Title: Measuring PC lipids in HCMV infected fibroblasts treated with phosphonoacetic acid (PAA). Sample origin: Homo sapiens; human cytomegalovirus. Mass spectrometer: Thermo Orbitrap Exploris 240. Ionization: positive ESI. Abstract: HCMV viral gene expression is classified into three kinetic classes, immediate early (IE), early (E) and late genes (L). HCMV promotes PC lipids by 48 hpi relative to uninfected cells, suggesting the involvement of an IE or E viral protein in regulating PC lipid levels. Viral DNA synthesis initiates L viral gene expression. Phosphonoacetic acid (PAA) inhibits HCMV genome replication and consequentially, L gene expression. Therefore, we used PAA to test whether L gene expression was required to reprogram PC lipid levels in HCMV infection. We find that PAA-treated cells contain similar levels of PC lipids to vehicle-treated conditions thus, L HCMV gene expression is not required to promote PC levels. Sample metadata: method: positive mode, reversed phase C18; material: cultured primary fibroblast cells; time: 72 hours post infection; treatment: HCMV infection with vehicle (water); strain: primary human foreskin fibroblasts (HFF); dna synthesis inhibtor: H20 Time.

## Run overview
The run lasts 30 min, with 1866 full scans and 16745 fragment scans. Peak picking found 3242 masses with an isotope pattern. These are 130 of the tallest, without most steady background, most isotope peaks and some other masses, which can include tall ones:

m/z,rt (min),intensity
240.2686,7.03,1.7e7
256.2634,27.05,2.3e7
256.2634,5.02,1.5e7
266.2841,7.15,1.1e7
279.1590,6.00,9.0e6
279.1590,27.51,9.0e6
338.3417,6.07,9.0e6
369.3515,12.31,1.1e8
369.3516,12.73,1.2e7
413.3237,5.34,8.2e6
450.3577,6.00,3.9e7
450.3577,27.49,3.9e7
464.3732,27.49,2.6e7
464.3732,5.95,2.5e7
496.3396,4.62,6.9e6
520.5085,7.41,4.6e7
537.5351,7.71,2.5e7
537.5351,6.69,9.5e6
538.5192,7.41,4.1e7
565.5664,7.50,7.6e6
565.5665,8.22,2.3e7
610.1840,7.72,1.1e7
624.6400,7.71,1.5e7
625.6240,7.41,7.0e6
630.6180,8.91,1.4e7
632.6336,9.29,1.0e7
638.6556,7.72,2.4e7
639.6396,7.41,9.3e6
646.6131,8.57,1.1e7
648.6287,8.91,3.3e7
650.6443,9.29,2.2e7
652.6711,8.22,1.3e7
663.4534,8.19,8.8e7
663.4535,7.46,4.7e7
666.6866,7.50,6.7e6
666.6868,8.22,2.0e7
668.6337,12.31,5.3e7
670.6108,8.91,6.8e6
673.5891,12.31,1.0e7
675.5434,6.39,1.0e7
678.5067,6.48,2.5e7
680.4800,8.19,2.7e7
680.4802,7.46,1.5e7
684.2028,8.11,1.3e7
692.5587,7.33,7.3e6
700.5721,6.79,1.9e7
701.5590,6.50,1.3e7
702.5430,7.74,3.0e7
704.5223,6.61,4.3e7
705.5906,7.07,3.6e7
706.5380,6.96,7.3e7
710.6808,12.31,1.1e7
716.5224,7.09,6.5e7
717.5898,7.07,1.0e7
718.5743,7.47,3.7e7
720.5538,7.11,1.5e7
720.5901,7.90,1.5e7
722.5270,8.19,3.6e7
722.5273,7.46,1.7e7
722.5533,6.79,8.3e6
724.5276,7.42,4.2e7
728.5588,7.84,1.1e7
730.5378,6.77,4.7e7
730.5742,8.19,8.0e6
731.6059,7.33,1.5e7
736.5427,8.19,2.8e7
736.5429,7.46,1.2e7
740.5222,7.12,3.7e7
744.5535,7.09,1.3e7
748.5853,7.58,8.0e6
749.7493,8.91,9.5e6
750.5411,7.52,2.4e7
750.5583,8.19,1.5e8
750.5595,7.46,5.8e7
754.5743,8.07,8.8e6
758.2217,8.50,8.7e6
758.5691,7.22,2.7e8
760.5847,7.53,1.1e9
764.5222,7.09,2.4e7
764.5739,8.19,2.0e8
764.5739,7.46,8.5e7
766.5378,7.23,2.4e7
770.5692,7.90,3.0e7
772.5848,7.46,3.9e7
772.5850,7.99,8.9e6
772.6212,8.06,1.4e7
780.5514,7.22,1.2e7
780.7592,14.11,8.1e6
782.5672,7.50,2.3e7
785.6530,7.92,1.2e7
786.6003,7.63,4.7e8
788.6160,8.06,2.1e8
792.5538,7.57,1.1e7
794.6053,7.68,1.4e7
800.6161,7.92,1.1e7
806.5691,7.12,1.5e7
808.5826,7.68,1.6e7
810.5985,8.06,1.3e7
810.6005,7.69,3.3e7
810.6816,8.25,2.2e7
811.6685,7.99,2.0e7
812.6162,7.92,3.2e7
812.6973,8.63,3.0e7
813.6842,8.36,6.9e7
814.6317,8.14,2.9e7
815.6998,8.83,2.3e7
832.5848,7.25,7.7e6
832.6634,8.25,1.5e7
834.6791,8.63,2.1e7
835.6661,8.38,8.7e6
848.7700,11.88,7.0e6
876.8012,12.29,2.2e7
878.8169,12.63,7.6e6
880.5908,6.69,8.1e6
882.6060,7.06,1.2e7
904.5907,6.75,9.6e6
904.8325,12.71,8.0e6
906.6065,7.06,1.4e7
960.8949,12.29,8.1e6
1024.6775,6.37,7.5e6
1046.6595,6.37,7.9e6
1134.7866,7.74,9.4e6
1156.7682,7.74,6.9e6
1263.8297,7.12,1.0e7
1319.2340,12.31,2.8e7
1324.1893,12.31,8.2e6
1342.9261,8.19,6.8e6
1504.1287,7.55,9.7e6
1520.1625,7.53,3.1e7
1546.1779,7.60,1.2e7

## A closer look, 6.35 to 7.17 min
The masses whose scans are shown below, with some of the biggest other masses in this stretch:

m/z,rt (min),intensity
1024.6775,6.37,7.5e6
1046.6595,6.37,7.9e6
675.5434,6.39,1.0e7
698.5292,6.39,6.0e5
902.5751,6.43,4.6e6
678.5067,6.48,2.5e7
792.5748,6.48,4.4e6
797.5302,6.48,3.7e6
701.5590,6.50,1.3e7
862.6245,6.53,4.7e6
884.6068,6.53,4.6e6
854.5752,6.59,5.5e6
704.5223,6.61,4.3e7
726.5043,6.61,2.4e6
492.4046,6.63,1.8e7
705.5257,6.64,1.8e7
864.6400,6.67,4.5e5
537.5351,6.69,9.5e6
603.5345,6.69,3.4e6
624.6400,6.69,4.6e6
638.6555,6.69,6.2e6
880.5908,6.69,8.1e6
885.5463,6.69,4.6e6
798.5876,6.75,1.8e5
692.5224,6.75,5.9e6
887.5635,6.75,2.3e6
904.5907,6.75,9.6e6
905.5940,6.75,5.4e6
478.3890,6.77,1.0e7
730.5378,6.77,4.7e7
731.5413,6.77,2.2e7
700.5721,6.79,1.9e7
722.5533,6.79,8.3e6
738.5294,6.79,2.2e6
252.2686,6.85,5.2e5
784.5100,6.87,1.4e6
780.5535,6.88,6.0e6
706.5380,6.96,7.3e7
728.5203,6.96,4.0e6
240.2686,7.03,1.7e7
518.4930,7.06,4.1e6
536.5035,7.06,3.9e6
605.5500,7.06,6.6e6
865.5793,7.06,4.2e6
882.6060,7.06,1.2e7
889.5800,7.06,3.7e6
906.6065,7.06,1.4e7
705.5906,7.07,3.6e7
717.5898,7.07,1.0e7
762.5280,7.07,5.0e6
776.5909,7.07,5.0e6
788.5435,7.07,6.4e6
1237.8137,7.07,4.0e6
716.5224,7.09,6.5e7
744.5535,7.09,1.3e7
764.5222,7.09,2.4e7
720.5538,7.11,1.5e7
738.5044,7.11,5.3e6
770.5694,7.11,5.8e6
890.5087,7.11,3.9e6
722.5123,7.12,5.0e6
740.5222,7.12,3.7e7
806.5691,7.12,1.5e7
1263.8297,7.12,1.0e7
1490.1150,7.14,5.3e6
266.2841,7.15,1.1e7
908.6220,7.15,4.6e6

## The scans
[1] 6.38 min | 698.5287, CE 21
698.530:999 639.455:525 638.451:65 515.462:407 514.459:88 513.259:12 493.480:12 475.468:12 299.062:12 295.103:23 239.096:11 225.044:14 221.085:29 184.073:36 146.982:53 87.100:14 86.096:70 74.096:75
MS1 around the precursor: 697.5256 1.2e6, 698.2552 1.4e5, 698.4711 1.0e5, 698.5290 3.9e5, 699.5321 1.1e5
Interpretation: The ion is C37H75N2NaO6P+. What was isolated is the M+1 isotope of that ion. Confidence 0.95.

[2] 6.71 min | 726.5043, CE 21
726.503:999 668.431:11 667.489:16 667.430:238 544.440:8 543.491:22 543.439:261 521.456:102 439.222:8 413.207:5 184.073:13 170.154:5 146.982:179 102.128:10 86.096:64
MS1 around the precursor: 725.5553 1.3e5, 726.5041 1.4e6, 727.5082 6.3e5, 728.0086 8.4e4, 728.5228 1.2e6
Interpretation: C38H74NNaO8P+; most likely C38H74NO8P as [M+Na]+. No structure assigned. Confidence 0.85. Class: Glycerophospholipids.
Peak assignments:
  86.096: C5H12N+
  146.982: C2H5NaO4P+
  521.456: C33H61O4+
  543.439: C33H60NaO4+
  543.491: C33H68O3P+
  667.430: C35H65NaO8P+ (C3H9N lost)
  726.503: C38H74NNaO8P+ (precursor)

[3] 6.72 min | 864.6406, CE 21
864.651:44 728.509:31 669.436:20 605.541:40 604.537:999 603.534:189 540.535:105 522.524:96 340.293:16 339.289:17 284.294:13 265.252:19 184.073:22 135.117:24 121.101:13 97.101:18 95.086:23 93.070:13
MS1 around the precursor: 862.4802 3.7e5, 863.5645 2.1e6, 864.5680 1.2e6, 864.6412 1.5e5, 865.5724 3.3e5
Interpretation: Best ion formula, uncertain: C46H90NO13+. This spectrum alone may not be enough to confirm it. The spectrum may be mixed.

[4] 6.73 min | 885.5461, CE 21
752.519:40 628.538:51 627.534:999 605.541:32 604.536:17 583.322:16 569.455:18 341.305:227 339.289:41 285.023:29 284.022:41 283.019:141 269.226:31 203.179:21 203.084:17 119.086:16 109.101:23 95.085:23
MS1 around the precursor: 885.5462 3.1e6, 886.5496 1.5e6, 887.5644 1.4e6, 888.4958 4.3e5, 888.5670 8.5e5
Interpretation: Tentatively the lipid PI 36:2 (C45H83O13P, [M+Na]+). Confidence 0.60.
Peak assignments:
  283.019: C6H13NaO9P+
  339.289: C21H39O3+
  341.305: C21H41O3+

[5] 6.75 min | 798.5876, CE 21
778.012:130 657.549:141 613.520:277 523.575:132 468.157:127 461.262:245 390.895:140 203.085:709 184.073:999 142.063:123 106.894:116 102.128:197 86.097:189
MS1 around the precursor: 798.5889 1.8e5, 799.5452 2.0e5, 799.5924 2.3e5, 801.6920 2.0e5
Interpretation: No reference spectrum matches. Formula: undetermined.

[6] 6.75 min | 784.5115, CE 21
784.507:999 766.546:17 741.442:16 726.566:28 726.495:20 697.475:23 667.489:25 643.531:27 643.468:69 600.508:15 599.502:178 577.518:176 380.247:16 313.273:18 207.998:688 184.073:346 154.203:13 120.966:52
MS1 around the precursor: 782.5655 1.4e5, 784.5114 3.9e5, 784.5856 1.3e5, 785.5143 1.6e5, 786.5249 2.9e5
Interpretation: C40H76NNaO10P+; most likely C40H76NO10P as [M+Na]+. No structure assigned. Confidence 0.78. Class: Glycerophospholipids.
Peak assignments:
  207.998: C3H8NNaO6P+
  784.507: C40H76NNaO10P+ (precursor)

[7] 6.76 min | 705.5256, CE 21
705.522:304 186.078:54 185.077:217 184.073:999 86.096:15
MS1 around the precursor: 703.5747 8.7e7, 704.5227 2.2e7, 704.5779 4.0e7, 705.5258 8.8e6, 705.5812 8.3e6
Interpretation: [M+H]+ of PC 30:1, C38H74NO8P. What was isolated is the M+1 isotope of that ion. Confidence 0.91.

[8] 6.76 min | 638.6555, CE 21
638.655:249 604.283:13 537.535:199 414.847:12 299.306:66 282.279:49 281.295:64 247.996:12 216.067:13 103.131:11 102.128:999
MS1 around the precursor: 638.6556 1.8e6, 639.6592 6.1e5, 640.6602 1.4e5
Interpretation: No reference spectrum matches. Tentative formulas, best first: C40H84N3O2+ 0.63. Under C40H84N3O2+: peaks explained: 537.535 C34H69N2O2+, 299.306 C18H39N2O+, 282.279 C18H36NO+, 281.295 C18H37N2+, 102.128 C6H16N+.

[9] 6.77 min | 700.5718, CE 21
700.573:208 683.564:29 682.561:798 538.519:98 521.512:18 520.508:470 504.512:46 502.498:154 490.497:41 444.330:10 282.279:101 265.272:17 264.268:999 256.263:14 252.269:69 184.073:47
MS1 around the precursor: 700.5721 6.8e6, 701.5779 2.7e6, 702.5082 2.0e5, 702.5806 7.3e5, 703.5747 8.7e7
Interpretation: Fragments are those of a hexosylceramide. Mass fits HexCer 18:1;O2/16:0, C40H77NO8, as [M+H]+.
Peak assignments:
  252.269: C17H34N+
  264.268: C18H34N+
  282.279: C18H36NO+
  490.497: C33H64NO+
  502.498: C34H64NO+
  504.512: C34H66NO+
  520.508: C34H66NO2+
  538.519: C34H68NO3+
  682.561: C40H76NO7+ (H2O lost)
  700.573: C40H78NO8+ (precursor)

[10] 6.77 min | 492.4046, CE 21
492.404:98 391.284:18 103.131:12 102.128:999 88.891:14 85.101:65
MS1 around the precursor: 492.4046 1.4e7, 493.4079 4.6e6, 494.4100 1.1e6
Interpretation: [M+H]+ of C30H53NO4; best candidate, uncertain: CCCCCCNC(=O)CCC(C)C1CCC2C3C(O)CC4CC(O)CCC4(C)C3CC(O)C12C. Confidence 0.51.
Peak assignments:
  85.101: C6H13+
  102.128: C6H16N+
  492.404: C30H54NO4+ (precursor)
Chance of each structure for C30H53NO4 [M+H]+:
  0.51 CCCCCCNC(=O)CCC(C)C1CCC2C3C(O)CC4CC(O)CCC4(C)C3CC(O)C12C
  0.04 CCCCCCNC(=O)CCC(C)C1CCC2C3C(O)C(O)C4CC(O)CCC4(C)C3CCC12C (in silico)
  0.45 other

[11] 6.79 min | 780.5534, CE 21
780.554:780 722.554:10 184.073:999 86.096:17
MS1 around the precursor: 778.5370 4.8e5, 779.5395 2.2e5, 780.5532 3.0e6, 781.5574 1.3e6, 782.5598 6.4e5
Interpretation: C44H79NO8P+; most likely C44H78NO8P as [M+H]+. No structure assigned. Confidence 0.83. Class: Glycerophospholipids.
Peak assignments:
  184.073: C5H15NO4P+
  780.554: C44H79NO8P+ (precursor)

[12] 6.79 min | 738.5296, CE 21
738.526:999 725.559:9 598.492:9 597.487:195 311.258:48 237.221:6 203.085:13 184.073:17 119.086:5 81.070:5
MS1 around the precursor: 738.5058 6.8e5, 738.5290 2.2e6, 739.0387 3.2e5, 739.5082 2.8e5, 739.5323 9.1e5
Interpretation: Appears at about the same time as scan 9, and the two masses fit one molecule, C40H77NO8, as [M+H]+ there and [M+K]+ here. Probably HexCer 34:1;O2, C40H77NO8, as [M+K]+. This ion alone may not settle the call. Confidence 0.86.
Peak assignments:
  203.085: C16H11+
  311.258: C19H35O3+
  597.487: C39H65O4+
  738.526: C40H77KNO8+ (precursor)

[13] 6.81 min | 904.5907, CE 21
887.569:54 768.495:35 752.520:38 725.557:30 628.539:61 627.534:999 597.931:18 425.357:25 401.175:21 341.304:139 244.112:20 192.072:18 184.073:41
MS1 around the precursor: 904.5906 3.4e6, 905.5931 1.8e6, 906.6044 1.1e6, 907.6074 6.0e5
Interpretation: PI 38:4, C47H83O13P, [M+NH4]+; phosphatidylinositol by its class-specific fragments. Only the total of carbons and double bonds is known.
Peak assignments:
  341.304: C21H41O3+
  627.534: C41H71O4+

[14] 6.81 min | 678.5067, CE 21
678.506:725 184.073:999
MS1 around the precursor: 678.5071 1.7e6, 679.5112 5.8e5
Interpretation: Tentatively the lipid PC 28:0 (C36H72NO8P, [M+H]+). A better scan would help confirm this. Confidence 0.67.
Peak assignments:
  184.073: C5H15NO4P+
  678.506: C36H73NO8P+ (precursor)

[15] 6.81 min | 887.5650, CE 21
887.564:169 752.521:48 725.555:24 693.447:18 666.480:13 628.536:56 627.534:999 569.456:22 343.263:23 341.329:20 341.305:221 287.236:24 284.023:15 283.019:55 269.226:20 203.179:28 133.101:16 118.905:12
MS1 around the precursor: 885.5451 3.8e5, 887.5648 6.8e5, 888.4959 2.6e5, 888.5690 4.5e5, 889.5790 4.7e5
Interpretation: Appears at about the same time as scan 13, and the two masses fit one molecule, C47H83O13P, as [M+NH4]+ there and [M+H]+ here. So this ion is probably C47H84O13P+.
Peak assignments:
  341.305: C21H41O3+
  627.534: C41H71O4+
  887.564: C47H84O13P+ (precursor)

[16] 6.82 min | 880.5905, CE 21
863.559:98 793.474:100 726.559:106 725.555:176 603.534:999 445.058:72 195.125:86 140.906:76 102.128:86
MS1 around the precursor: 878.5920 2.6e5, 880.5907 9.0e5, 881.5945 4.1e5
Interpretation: Appears at about the same time as scan 4, and together they fit one molecule, C45H83O13P, as [M+Na]+ there and [M+NH4]+ here. Fragments are those of a phosphatidylinositol. Mass fits PI 36:2, C45H83O13P, as [M+NH4]+.
Peak assignments:
  102.128: C6H16N+
  603.534: C39H71O4+
  725.555: C42H77O9+

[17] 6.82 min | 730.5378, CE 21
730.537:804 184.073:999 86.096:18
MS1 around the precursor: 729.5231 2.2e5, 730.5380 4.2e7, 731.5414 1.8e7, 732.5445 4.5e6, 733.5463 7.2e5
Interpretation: The ion is C40H77NO8P+. Confidence 0.91. Class: Glycerophospholipids.
Peak assignments:
  184.073: C5H15NO4P+
  730.537: C40H77NO8P+ (precursor)

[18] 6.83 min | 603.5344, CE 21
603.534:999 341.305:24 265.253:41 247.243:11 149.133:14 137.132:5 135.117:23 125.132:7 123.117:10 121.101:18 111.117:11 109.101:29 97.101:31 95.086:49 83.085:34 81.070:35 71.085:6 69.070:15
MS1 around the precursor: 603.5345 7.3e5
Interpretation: Comes out with scan 16, which has this ion among its fragments, so it may be a piece formed before the scan. From this scan alone: The ion is C39H71O4+. Confidence 1.00. Class: Glycerolipids.
Peak assignments:
  69.070: C5H9+
  71.085: C5H11+
  81.070: C6H9+
  83.085: C6H11+
  95.086: C7H11+
  97.101: C7H13+
  109.101: C8H13+
  111.117: C8H15+
  121.101: C9H13+
  123.117: C9H15+
  125.132: C9H17+
  135.117: C10H15+
  137.132: C10H17+
  149.133: C11H17+
  247.243: C18H31+
  265.253: C18H33O+
  341.305: C21H41O3+
  603.534: C39H71O4+ (precursor)

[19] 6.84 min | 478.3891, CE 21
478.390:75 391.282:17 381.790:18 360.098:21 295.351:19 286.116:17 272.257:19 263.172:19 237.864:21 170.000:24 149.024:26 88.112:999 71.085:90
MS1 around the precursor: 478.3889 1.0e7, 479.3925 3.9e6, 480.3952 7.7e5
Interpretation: Best ion formula, uncertain: C29H52NO4+. Confidence 0.78.
Peak assignments:
  71.085: C5H11+
  88.112: C5H14N+
  478.390: C29H52NO4+ (precursor)

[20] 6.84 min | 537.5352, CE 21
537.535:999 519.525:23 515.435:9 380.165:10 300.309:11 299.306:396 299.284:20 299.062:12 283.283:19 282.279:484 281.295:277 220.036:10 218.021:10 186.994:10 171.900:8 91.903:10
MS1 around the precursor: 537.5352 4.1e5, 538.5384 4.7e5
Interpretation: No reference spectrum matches. Formula: undetermined.

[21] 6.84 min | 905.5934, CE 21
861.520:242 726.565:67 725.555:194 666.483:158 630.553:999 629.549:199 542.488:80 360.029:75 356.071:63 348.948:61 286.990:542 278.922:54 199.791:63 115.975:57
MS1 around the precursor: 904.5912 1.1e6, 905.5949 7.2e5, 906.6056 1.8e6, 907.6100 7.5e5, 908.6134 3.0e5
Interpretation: The ion is C47H87NO13P+. What was isolated is the M+1 isotope of that ion.

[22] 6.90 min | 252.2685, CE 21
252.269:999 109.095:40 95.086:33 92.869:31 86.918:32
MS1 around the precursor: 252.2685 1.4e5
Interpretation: The ion is C17H34N+. A better scan would help confirm this.

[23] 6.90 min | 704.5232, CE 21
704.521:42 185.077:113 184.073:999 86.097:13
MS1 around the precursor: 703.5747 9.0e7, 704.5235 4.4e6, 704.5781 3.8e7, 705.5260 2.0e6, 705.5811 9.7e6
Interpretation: Elutes with scan 2, and together they fit one molecule, C38H74NO8P, as [M+Na]+ there and [M+H]+ here. [M+H]+ of PC 30:1, C38H74NO8P. Confidence 0.98.
Peak assignments:
  184.073: C5H15NO4P+
  704.521: C38H75NO8P+ (precursor)

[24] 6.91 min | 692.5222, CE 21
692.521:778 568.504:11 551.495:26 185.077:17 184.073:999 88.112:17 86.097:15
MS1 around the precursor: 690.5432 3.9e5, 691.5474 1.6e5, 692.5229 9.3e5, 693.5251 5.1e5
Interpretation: Level 3: PC 29:0 | C37H74NO8P | [M+H]+.
Peak assignments:
  184.073: C5H15NO4P+
  692.521: C37H75NO8P+ (precursor)

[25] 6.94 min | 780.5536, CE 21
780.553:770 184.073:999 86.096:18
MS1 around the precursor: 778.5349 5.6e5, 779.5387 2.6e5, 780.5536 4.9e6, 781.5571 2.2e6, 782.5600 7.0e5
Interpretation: Probably PC 36:5, C44H78NO8P, as [M+H]+. Confidence 0.84.
Peak assignments:
  184.073: C5H15NO4P+
  780.553: C44H79NO8P+ (precursor)

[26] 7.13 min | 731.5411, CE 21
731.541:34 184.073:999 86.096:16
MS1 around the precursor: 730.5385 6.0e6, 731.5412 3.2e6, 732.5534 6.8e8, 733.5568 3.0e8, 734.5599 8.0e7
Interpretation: The ion is C40H77NO8P+. Confidence 0.96. Class: Glycerophospholipids. What was isolated is the M+1 isotope of that ion.

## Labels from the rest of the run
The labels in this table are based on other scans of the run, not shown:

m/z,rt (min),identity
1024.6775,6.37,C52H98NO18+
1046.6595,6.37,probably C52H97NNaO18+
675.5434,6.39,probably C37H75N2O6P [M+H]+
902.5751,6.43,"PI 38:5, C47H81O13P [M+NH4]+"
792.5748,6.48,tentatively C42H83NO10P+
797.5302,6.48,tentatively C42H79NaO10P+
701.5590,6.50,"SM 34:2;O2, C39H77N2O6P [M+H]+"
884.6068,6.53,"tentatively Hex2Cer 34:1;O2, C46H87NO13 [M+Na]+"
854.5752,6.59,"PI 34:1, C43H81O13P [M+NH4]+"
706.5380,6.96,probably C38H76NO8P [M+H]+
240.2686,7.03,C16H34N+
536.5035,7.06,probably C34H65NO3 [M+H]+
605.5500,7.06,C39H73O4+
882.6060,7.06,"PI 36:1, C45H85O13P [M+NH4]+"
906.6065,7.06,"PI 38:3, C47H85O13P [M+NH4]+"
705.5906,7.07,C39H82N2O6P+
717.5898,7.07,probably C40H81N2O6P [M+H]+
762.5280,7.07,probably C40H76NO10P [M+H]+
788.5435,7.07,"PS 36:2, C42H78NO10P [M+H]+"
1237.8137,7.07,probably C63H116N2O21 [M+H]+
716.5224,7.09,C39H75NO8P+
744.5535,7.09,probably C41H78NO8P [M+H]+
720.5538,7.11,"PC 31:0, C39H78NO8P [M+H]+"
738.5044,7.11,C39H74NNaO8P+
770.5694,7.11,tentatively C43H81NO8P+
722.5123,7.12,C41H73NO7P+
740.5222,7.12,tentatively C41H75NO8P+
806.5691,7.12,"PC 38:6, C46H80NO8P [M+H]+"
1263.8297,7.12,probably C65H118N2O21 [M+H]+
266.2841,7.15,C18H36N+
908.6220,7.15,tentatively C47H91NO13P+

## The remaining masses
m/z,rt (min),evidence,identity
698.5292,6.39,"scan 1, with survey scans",probably an isotope peak of 697.5255
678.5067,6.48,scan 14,"tentatively PC 28:0, C36H72NO8P [M+H]+"
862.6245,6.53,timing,probably [M+H]+ of the molecule that gives 884.6068 (tentatively Hex2Cer 34:1;O2)
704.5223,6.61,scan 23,"PC 30:1, C38H74NO8P [M+H]+"
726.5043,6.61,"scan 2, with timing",probably [M+Na]+ of the molecule that gives 704.5223 (PC 30:1)
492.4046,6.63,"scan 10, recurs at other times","tentatively CCCCCCNC(=O)CCC(C)C1CCC2C3C(O)CC4CC(O)CCC4(C)C3CC(O)C12C, C30H53NO4 [M+H]+ (perhaps background, or a peak's tail)"
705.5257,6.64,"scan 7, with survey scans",probably an isotope peak of 704.5223
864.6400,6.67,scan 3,tentatively C46H90NO13+ (the spectrum may be mixed)
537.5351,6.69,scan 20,not assigned
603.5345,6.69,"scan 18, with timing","C39H71O4+, probably an in-source fragment of the molecule that gives 880.5908 (PI 36:2)"
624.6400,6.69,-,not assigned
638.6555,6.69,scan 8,not assigned
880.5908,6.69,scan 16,"PI 36:2, C45H83O13P [M+NH4]+"
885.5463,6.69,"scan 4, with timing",probably [M+Na]+ of the molecule that gives 880.5908 (PI 36:2)
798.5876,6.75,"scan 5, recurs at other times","not assigned (perhaps background, or a peak's tail)"
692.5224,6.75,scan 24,"PC 29:0, C37H74NO8P [M+H]+"
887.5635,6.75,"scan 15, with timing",probably [M+H]+ of the molecule that gives 904.5907 (PI 38:4)
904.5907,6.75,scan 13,"PI 38:4, C47H83O13P [M+NH4]+"
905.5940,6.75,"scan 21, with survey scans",probably an isotope peak of 904.5907
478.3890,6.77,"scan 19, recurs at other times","tentatively C29H52NO4+ (perhaps background, or a peak's tail)"
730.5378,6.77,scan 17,C40H77NO8P+
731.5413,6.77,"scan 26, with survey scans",probably an isotope peak of 730.5378
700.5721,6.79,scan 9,"HexCer 18:1;O2/16:0, C40H77NO8 [M+H]+"
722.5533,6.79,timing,probably [M+Na]+ of the molecule that gives 700.5721 (HexCer 18:1;O2/16:0)
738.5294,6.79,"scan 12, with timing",probably [M+K]+ of the molecule that gives 700.5721 (HexCer 18:1;O2/16:0)
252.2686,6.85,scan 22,probably C17H34N+
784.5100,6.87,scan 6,probably C40H76NO10P [M+Na]+
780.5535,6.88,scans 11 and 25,"likely PC 36:5, C44H78NO8P [M+H]+"
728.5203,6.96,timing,probably [M+Na]+ of the molecule that gives 706.5380 (C38H76NO8P)
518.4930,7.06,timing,probably [M+H-H2O]+ of the molecule that gives 536.5035 (C34H65NO3)
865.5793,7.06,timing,probably [M+H]+ of the molecule that gives 882.6060 (PI 36:1)
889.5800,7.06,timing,probably [M+H]+ of the molecule that gives 906.6065 (PI 38:3)
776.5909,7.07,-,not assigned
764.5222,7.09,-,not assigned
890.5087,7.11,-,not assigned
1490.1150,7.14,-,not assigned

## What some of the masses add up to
- At 6.53 min, 2 masses probably come from one molecule, tentatively Hex2Cer 34:1;O2 (C46H87NO13): 884.6068 [M+Na]+ and 862.6245 [M+H]+.
- At 6.61 min, 2 masses probably come from one molecule, PC 30:1 (C38H74NO8P): 704.5223 [M+H]+ and 726.5043 [M+Na]+.
- At 6.69 min, 3 masses probably come from one molecule, PI 36:2 (C45H83O13P): 880.5908 [M+NH4]+, 885.5463 [M+Na]+ and 603.5345 fragment.
- At 6.75 min, 2 masses probably come from one molecule, PI 38:4 (C47H83O13P): 904.5907 [M+NH4]+ and 887.5635 [M+H]+.
- At 6.79 min, 3 masses probably come from one molecule, HexCer 18:1;O2/16:0 (C40H77NO8): 700.5721 [M+H]+, 722.5533 [M+Na]+ and 738.5294 [M+K]+.
- At 6.96 min, 2 masses probably come from one molecule, C38H76NO8P: 706.5380 [M+H]+ and 728.5203 [M+Na]+.
- At 7.06 min, 2 masses probably come from one molecule, PI 38:3 (C47H85O13P): 906.6065 [M+NH4]+ and 889.5800 [M+H]+.
- At 7.06 min, 2 masses probably come from one molecule, PI 36:1 (C45H85O13P): 882.6060 [M+NH4]+ and 865.5793 [M+H]+.
- At 7.06 min, 2 masses probably come from one molecule, C34H65NO3: 536.5035 [M+H]+ and 518.4930 [M+H-H2O]+.